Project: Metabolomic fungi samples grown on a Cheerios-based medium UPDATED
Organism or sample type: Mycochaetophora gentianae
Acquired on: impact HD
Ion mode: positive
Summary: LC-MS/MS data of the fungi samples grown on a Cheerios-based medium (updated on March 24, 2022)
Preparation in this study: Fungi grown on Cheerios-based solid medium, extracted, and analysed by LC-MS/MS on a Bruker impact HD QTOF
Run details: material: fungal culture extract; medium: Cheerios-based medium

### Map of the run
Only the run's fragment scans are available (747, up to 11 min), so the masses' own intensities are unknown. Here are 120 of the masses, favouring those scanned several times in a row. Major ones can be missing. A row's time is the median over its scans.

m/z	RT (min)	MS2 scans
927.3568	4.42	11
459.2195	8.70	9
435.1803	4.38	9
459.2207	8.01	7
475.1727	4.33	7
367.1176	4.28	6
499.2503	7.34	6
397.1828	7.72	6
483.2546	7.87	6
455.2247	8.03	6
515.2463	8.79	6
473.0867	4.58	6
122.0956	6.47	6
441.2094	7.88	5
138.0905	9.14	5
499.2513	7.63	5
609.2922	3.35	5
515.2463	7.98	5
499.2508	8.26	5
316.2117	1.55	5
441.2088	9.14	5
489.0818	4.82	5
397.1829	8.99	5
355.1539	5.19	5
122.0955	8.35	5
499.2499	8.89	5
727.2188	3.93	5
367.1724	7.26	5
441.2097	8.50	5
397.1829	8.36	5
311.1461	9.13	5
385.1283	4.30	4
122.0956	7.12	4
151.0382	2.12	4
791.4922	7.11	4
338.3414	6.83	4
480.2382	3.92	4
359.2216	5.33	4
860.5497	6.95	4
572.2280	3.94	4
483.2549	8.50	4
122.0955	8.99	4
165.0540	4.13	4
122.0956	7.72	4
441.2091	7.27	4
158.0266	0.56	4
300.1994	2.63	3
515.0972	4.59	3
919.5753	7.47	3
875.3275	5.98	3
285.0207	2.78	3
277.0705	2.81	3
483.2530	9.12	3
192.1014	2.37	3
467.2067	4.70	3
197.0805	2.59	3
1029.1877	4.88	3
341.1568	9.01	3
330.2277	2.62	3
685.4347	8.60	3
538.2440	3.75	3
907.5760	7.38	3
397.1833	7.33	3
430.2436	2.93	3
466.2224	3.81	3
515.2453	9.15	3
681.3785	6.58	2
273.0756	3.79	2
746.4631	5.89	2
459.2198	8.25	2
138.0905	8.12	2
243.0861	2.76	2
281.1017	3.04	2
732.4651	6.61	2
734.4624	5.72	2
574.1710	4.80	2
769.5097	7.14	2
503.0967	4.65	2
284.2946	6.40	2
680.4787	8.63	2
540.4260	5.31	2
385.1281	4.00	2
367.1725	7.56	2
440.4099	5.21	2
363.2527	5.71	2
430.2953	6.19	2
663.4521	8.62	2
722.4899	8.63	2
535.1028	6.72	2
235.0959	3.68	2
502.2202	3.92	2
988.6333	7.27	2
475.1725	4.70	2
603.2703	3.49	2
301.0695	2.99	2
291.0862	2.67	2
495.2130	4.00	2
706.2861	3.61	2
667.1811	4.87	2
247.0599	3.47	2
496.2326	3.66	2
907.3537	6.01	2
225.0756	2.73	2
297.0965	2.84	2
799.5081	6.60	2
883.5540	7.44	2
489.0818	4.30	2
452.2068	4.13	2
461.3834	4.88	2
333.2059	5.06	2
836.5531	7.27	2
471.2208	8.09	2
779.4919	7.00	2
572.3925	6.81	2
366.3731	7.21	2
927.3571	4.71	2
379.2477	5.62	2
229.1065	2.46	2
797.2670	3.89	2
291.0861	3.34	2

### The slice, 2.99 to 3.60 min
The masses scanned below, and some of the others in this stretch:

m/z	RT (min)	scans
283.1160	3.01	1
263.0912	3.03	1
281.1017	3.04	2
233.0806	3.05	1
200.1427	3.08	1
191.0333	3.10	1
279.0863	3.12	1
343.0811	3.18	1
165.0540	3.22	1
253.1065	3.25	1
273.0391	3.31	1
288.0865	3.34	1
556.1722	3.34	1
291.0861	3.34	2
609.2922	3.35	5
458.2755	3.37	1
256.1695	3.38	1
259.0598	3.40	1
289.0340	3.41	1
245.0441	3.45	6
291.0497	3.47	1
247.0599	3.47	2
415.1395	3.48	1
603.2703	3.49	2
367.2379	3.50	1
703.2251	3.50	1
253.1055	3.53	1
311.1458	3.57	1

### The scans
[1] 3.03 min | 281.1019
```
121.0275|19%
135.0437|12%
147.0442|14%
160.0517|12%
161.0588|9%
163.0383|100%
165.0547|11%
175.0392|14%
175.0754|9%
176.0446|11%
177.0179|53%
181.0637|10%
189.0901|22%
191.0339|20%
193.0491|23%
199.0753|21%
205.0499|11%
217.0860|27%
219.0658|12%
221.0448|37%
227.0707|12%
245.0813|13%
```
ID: Tentatively CC(O)CC(O)Cc1cc2cc(O)cc(O)c2c(=O)o1 (C14H16O6, [M+H]+). (p = 0.56).
Peak assignments: 217.0860 = C13H13O3+ (CH2O2 + H2O lost); 199.0753 = C13H11O2+; 193.0491 = C10H9O4+ (C4H8O2 lost); 191.0339 = C10H7O4+ (C4H10O2 lost); 189.0901 = C12H13O2+ (C2H4O4 lost); 181.0637 = C13H9O+; 177.0179 = C9H5O4+; 175.0754 = C11H11O2+; 175.0392 = C10H7O3+; 165.0547 = C9H9O3+; 163.0383 = C9H7O3+; 161.0588 = C10H9O2+; 160.0517 = C10H8O2+•; 147.0442 = C9H7O2+; 135.0437 = C8H7O2+; 121.0275 = C7H5O2+
Possible structures for C14H16O6 [M+H]+ (probability): CC(O)CC(O)Cc1cc2cc(O)cc(O)c2c(=O)o1 (0.56); something else (0.44)

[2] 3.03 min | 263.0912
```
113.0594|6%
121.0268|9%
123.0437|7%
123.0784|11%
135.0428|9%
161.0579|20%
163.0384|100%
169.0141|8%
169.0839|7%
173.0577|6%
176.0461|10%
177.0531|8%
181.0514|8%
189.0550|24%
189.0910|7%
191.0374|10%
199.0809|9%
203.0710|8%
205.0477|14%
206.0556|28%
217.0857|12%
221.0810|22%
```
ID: The ion is C14H15O5+. (p = 0.99).
Peak assignments: 221.0810 = C12H13O4+ (C2H2O lost); 217.0857 = C13H13O3+ (CH2O2 lost); 189.0910 = C12H13O2+ (C2H2O3 lost); 177.0531 = C10H9O3+ (C4H6O2 lost); 163.0384 = C9H7O3+; 135.0428 = C8H7O2+; 113.0594 = C6H9O2+

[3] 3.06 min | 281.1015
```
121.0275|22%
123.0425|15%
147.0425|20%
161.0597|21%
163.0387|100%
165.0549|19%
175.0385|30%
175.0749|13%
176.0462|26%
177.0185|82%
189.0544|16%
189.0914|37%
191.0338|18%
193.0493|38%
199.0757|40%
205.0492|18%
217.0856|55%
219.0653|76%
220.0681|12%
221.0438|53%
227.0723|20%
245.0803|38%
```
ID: C14H17O6+; most likely C14H16O6 as [M+H]+. No structure assigned. (p = 0.91).
Peak assignments: 245.0803 = C14H13O4+ (2 H2O lost); 221.0438 = C11H9O5+ (C3H8O lost); 219.0653 = C12H11O4+ (C2H6O2 lost); 217.0856 = C13H13O3+ (CH2O2 + H2O lost); 205.0492 = C11H9O4+ (C3H8O2 lost); 193.0493 = C10H9O4+ (C4H8O2 lost); 191.0338 = C10H7O4+ (C4H10O2 lost); 189.0914 = C12H13O2+ (C2H4O4 lost); 189.0544 = C11H9O3+ (C3H8O3 lost); 177.0185 = C9H5O4+; 176.0462 = C10H8O3+•; 175.0749 = C11H11O2+; 175.0385 = C10H7O3+; 165.0549 = C9H9O3+; 163.0387 = C9H7O3+; 161.0597 = C10H9O2+; 121.0275 = C7H5O2+
Possible structures for C14H16O6 [M+H]+ (probability): CC(O)CC(O)Cc1cc2cc(O)cc(O)c2c(=O)o1 (0.44); something else (0.56)

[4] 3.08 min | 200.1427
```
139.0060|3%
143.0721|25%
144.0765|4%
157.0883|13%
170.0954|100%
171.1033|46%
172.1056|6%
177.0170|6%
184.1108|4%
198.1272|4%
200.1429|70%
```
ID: C14H18N+; most likely C14H17N as [M+H]+. No structure assigned. (p = 0.95). Class: Quinolines and derivatives.
Peak assignments: 200.1429 = C14H18N+ precursor; 184.1108 = C13H14N+ (CH4 lost); 171.1033 = C12H13N+•; 170.0954 = C12H12N+ (C2H6 lost); 157.0883 = C11H11N+•; 143.0721 = C10H9N+•

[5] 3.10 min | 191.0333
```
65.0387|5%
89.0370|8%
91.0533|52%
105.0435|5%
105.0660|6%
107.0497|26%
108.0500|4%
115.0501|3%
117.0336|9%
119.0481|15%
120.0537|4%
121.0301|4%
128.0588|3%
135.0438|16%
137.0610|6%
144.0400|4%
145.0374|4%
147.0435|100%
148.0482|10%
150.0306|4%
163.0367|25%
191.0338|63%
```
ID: C10H7O4+; most likely C10H6O4 as [M+H]+. No structure assigned. (p = 0.88).
Peak assignments: 191.0338 = C10H7O4+ precursor; 147.0435 = C9H7O2+ (CO2 lost); 135.0438 = C8H7O2+ (C2O2 lost); 119.0481 = C8H7O+ (C2O3 lost); 117.0336 = C8H5O+ (C2H2O3 lost); 107.0497 = C7H7O+ (C3O3 lost); 91.0533 = C7H7+ (C3O4 lost)
Possible structures for C10H6O4 [M+H]+ (probability): chromocarb, O=C(O)c1cc(=O)c2ccccc2o1 (0.13); O=c1ccc2ccc3c(c2o1)OCO3 (0.07); 2-hydroxy-1-oxoindene-5-carboxylic acid, O=C(O)c1ccc2c(c1)C=C(O)C2=O (0.05); something else (0.75)

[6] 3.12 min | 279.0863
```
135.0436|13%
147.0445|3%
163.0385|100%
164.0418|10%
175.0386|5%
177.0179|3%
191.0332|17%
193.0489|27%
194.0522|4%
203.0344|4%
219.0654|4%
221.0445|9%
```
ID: Tentatively Citreoisocoumarin, CC(=O)CC(O)Cc1cc2cc(O)cc(O)c2c(=O)o1 or a related isomer (C14H14O6, [M+H]+). (p = 0.51).
Peak assignments: 221.0445 = C11H9O5+ (C3H6O lost); 193.0489 = C10H9O4+ (C4H6O2 lost); 191.0332 = C10H7O4+ (C4H8O2 lost); 175.0386 = C10H7O3+; 163.0385 = C9H7O3+; 135.0436 = C8H7O2+
Possible structures for C14H14O6 [M+H]+ (probability): Citreoisocoumarin, CC(=O)CC(O)Cc1cc2cc(O)cc(O)c2c(=O)o1 (0.42); something else (0.58)

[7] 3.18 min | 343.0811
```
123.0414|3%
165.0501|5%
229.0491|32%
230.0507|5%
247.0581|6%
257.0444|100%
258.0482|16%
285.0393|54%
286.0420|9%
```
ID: C18H15O7+; most likely C18H14O7 as [M+H]+. No structure assigned. (p = 0.73).
Peak assignments: 285.0393 = C15H9O6+ (C3H6O lost); 257.0444 = C14H9O5+ (C4H6O2 lost); 229.0491 = C13H9O4+

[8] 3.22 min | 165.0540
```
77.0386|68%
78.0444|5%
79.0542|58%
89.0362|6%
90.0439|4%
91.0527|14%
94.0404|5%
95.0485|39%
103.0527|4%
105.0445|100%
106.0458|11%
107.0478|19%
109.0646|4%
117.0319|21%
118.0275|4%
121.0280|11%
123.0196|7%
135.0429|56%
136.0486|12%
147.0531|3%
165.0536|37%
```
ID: Tentative composition C9H9O3+. (p = 0.86).
Peak assignments: 165.0536 = C9H9O3+ precursor; 135.0429 = C8H7O2+ (CH2O lost); 121.0280 = C7H5O2+ (C2H4O lost); 109.0646 = C7H9O+ (C2O2 lost); 95.0485 = C6H7O+ (C3H2O2 lost); 79.0542 = C6H7+ (C3H2O3 lost); 77.0386 = C6H5+ (C3H4O3 lost)

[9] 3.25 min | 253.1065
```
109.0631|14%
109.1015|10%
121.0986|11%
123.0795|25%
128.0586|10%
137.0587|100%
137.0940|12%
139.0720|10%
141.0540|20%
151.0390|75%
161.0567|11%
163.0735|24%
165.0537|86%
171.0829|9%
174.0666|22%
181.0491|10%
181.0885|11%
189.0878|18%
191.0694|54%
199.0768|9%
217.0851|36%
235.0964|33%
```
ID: C13H17O5+; most likely C13H16O5 as [M+H]+. No structure assigned. (p = 0.73).
Peak assignments: 235.0964 = C13H15O4+ (H2O lost); 217.0851 = C13H13O3+ (2 H2O lost); 191.0694 = C11H11O3+ (C2H6O2 lost); 181.0491 = C9H9O4+ (C4H8O lost); 174.0666 = C11H10O2+•; 165.0537 = C9H9O3+ (C4H8O2 lost); 151.0390 = C8H7O3+; 141.0540 = C7H9O3+; 137.0587 = C8H9O2+; 109.1015 = C8H13+

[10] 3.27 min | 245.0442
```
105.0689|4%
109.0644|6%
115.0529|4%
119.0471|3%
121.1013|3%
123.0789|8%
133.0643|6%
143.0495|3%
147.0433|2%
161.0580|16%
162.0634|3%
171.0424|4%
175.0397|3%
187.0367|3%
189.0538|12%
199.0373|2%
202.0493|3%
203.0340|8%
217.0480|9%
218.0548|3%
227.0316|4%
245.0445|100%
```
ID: Mass differences fit CO to 217.0480, C2H2O to 203.0340, CH2O2 to 199.0373, C2H2O3 to 171.0424. Formula: undetermined. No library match.

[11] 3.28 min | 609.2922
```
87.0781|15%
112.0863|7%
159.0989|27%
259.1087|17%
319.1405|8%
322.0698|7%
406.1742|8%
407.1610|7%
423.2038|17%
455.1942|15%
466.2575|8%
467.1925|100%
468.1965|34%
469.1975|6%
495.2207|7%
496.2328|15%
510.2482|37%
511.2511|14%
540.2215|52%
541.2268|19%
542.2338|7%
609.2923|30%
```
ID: Fragments with one fitting formula: 112.0863 C5H10N3+. Formula: undetermined. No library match.

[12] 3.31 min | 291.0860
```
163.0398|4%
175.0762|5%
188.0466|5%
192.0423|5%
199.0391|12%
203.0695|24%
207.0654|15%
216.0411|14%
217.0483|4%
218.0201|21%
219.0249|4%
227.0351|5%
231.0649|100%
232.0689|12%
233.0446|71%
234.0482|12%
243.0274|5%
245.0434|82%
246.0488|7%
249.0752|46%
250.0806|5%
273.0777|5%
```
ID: Formula C15H14O6, ion [M+H]+. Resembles Fonsecin (COc1cc(O)cc2cc3c(c(O)c12)C(=O)CC(C)(O)O3) but not peak for peak; possibly an isomer.
Peak assignments: 249.0752 = C13H13O5+ (C2H2O lost); 233.0446 = C12H9O5+ (C3H6O lost); 231.0649 = C13H11O4+ (C2H4O2 lost); 218.0201 = C11H6O5+•; 217.0483 = C12H9O4+ (C3H6O2 lost); 216.0411 = C12H8O4+•; 207.0654 = C11H11O4+ (C4H4O2 lost); 203.0695 = C12H11O3+ (C3H4O3 lost); 199.0391 = C12H7O3+ (C3H8O3 lost)

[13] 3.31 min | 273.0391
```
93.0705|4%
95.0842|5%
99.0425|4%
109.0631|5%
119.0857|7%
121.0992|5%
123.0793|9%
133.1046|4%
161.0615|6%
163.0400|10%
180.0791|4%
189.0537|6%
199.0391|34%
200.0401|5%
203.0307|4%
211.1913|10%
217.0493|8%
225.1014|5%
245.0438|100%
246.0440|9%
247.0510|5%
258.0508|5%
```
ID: C14H9O6+; most likely C14H8O6 as [M+H]+. No structure assigned. (p = 0.81).
Peak assignments: 245.0438 = C13H9O5+ (CO lost); 217.0493 = C12H9O4+ (C2O2 lost); 199.0391 = C12H7O3+ (C2H2O3 lost); 189.0537 = C11H9O3+ (C3O3 lost)

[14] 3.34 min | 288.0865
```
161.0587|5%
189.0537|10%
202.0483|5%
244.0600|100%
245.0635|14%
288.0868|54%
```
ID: Tentative composition C15H14NO5+. (p = 0.86).
Peak assignments: 288.0868 = C15H14NO5+ precursor; 244.0600 = C13H10NO4+ (C2H4O lost); 202.0483 = C11H8NO3+ (C4H6O2 lost); 189.0537 = C11H9O3+ (C4H5NO2 lost); 161.0587 = C10H9O2+
Possible structures for C15H13NO5 [M+H]+ (probability): Michigazone, COc1cc2nc3cc(CO)ccc3oc-2c(OC)c1=O (0.13); 2-(4,8-dimethoxyfuro[2,3-b]quinolin-7-yl)oxyacetaldehyde, COc1c2ccoc2nc2c(OC)c(OCC=O)ccc12 (0.07); COc1c(O)ccc2c1-c1oc(C(C)C)nc1C(=O)C2=O (0.06); something else (0.74)

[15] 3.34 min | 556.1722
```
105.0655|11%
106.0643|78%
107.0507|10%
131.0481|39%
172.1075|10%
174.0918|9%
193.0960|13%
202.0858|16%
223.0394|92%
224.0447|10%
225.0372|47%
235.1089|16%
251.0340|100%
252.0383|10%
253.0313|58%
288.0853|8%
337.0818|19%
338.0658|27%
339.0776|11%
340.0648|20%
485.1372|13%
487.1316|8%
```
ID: C24H32Cl2N5O6+; most likely C24H31Cl2N5O6 as [M+H]+. No structure assigned. (p = 0.92). Class: Peptidomimetics.
Peak assignments: 338.0658 = C12H18Cl2N3O4+; 253.0313 = C9H7N3O6+•; 235.1089 = C11H20ClO3+; 225.0372 = C5H10ClN4O4+; 223.0394 = C8H13Cl2N2O+; 202.0858 = C12H12NO2+; 193.0960 = C10H13N2O2+; 174.0918 = C11H12NO+; 172.1075 = C7H14N3O2+; 131.0481 = C9H7O+; 106.0643 = C7H8N+; 105.0655 = C3H9N2O2+

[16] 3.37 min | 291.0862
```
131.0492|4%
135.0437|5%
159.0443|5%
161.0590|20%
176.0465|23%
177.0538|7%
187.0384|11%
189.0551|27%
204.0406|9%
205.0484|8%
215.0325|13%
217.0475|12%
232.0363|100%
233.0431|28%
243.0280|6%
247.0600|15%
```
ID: C15H15O6+; most likely C15H14O6 as [M+H]+. No structure assigned. (p = 0.96).
Peak assignments: 247.0600 = C13H11O5+ (C2H4O lost); 243.0280 = C13H7O5+; 233.0431 = C12H9O5+ (C3H6O lost); 232.0363 = C12H8O5+•; 215.0325 = C12H7O4+ (C3H8O2 lost); 205.0484 = C11H9O4+ (C4H6O2 lost); 187.0384 = C11H7O3+; 177.0538 = C10H9O3+; 176.0465 = C10H8O3+•; 161.0590 = C10H9O2+; 159.0443 = C10H7O2+; 135.0437 = C8H7O2+; 131.0492 = C9H7O+

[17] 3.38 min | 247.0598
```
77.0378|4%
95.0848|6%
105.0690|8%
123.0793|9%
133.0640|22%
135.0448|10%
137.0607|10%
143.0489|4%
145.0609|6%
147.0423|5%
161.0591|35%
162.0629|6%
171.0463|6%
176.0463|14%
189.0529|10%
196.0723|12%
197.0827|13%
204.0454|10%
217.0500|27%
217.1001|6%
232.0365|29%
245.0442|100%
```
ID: The ion is C13H11O5+.

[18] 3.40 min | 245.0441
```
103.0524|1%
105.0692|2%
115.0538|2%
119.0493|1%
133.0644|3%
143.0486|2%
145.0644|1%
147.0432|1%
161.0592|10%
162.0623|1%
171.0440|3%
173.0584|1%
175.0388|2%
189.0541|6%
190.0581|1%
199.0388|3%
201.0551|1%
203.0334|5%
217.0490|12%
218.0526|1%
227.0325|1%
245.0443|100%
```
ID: The ion is C13H9O5+. (p = 1.00).
Peak assignments: 245.0443 = C13H9O5+ precursor; 227.0325 = C13H7O4+ (H2O lost); 217.0490 = C12H9O4+ (CO lost); 203.0334 = C11H7O4+ (C2H2O lost); 199.0388 = C12H7O3+ (CH2O2 lost); 189.0541 = C11H9O3+ (C2O2 lost); 175.0388 = C10H7O3+ (C3H2O2 lost); 173.0584 = C11H9O2+ (C2O3 lost); 171.0440 = C11H7O2+ (C2H2O3 lost); 161.0592 = C10H9O2+ (C3O3 lost); 147.0432 = C9H7O2+ (C4H2O3 lost); 145.0644 = C10H9O+ (C3O4 lost); 143.0486 = C10H7O+; 115.0538 = C9H7+

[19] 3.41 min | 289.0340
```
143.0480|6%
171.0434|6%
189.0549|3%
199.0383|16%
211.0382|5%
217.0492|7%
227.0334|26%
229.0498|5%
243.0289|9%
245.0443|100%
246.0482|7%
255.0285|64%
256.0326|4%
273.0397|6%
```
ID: The ion is C14H9O7+. (p = 0.99).
Peak assignments: 245.0443 = C13H9O5+ (CO2 lost); 243.0289 = C13H7O5+ (CH2O2 lost); 227.0334 = C13H7O4+ (CH2O3 lost); 217.0492 = C12H9O4+ (C2O3 lost); 211.0382 = C13H7O3+ (CH2O4 lost); 199.0383 = C12H7O3+ (C2H2O4 lost); 171.0434 = C11H7O2+; 143.0480 = C10H7O+

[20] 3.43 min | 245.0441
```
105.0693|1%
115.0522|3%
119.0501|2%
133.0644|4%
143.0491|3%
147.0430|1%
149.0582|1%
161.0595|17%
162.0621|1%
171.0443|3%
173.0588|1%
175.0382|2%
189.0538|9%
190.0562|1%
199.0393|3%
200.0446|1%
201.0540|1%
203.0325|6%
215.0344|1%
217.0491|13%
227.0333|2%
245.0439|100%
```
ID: The ion is C13H9O5+. (p = 1.00).
Peak assignments: 245.0439 = C13H9O5+ precursor; 227.0333 = C13H7O4+ (H2O lost); 217.0491 = C12H9O4+ (CO lost); 203.0325 = C11H7O4+ (C2H2O lost); 201.0540 = C12H9O3+ (CO2 lost); 199.0393 = C12H7O3+ (CH2O2 lost); 189.0538 = C11H9O3+ (C2O2 lost); 175.0382 = C10H7O3+ (C3H2O2 lost); 173.0588 = C11H9O2+ (C2O3 lost); 171.0443 = C11H7O2+ (C2H2O3 lost); 161.0595 = C10H9O2+ (C3O3 lost); 147.0430 = C9H7O2+ (C4H2O3 lost); 143.0491 = C10H7O+

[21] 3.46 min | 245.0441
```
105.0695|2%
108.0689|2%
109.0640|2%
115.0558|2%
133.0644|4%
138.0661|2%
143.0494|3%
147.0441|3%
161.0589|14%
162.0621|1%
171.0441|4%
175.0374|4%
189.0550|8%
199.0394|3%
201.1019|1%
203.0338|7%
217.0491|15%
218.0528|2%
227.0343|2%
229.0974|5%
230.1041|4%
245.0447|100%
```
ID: C13H9O5+; most likely C13H8O5 as [M+H]+. No structure assigned. (p = 0.91).
Peak assignments: 245.0447 = C13H9O5+ precursor; 217.0491 = C12H9O4+ (CO lost); 203.0338 = C11H7O4+ (C2H2O lost); 189.0550 = C11H9O3+ (C2O2 lost); 171.0441 = C11H7O2+ (C2H2O3 lost); 161.0589 = C10H9O2+ (C3O3 lost); 147.0441 = C9H7O2+ (C4H2O3 lost); 143.0494 = C10H7O+

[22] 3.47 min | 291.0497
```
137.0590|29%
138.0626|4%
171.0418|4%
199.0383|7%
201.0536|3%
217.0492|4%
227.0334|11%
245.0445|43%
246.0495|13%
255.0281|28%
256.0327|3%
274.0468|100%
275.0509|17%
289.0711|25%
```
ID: C14H11O7+; most likely C14H10O7 as [M+H]+. No structure assigned. (p = 0.76).
Peak assignments: 274.0468 = C14H10O6+•; 245.0445 = C13H9O5+ (CH2O2 lost); 227.0334 = C13H7O4+ (CH2O2 + H2O lost); 217.0492 = C12H9O4+ (C2H2O3 lost); 199.0383 = C12H7O3+ (C2H4O4 lost)

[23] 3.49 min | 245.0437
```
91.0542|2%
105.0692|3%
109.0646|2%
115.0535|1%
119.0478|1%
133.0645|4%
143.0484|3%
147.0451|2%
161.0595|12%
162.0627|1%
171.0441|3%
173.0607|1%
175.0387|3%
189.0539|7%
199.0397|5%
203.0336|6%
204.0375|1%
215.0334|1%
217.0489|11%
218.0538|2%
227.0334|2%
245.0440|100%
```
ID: The ion is C13H9O5+. (p = 1.00).
Peak assignments: 245.0440 = C13H9O5+ precursor; 227.0334 = C13H7O4+ (H2O lost); 217.0489 = C12H9O4+ (CO lost); 215.0334 = C12H7O4+ (CH2O lost); 203.0336 = C11H7O4+ (C2H2O lost); 189.0539 = C11H9O3+ (C2O2 lost); 175.0387 = C10H7O3+ (C3H2O2 lost); 171.0441 = C11H7O2+ (C2H2O3 lost); 161.0595 = C10H9O2+ (C3O3 lost); 143.0484 = C10H7O+; 115.0535 = C9H7+

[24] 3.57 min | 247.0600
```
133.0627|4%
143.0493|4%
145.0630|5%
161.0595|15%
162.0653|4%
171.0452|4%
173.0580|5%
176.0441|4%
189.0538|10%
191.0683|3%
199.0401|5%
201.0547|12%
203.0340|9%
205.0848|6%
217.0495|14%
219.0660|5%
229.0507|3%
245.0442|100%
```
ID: The ion is C13H11O5+.

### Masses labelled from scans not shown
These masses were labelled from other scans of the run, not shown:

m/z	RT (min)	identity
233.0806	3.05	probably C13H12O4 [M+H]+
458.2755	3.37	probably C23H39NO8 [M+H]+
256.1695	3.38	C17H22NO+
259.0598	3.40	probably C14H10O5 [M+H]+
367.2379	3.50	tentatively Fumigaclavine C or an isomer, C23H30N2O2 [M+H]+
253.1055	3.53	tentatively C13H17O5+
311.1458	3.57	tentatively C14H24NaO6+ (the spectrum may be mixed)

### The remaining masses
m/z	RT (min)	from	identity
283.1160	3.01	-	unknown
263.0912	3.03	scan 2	C14H15O5+
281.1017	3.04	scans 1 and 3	tentatively CC(O)CC(O)Cc1cc2cc(O)cc(O)c2c(=O)o1, C14H16O6 [M+H]+
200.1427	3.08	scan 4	probably C14H17N [M+H]+
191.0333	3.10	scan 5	probably C10H6O4 [M+H]+
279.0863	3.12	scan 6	tentatively Citreoisocoumarin or an isomer, C14H14O6 [M+H]+
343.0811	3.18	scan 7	probably C18H14O7 [M+H]+
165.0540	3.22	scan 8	tentatively C9H9O3+
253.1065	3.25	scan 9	probably C13H16O5 [M+H]+
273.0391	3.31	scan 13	probably C14H8O6 [M+H]+
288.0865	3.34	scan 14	tentatively C15H14NO5+
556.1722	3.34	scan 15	probably C24H31Cl2N5O6 [M+H]+
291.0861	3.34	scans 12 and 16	tentatively Fonsecin or an isomer, C15H14O6 [M+H]+
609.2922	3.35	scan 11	unknown
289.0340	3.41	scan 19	C14H9O7+
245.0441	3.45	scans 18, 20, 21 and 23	probably C13H8O5 [M+H]+
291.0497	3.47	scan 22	probably C14H10O7 [M+H]+
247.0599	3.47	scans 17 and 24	probably C13H11O5+
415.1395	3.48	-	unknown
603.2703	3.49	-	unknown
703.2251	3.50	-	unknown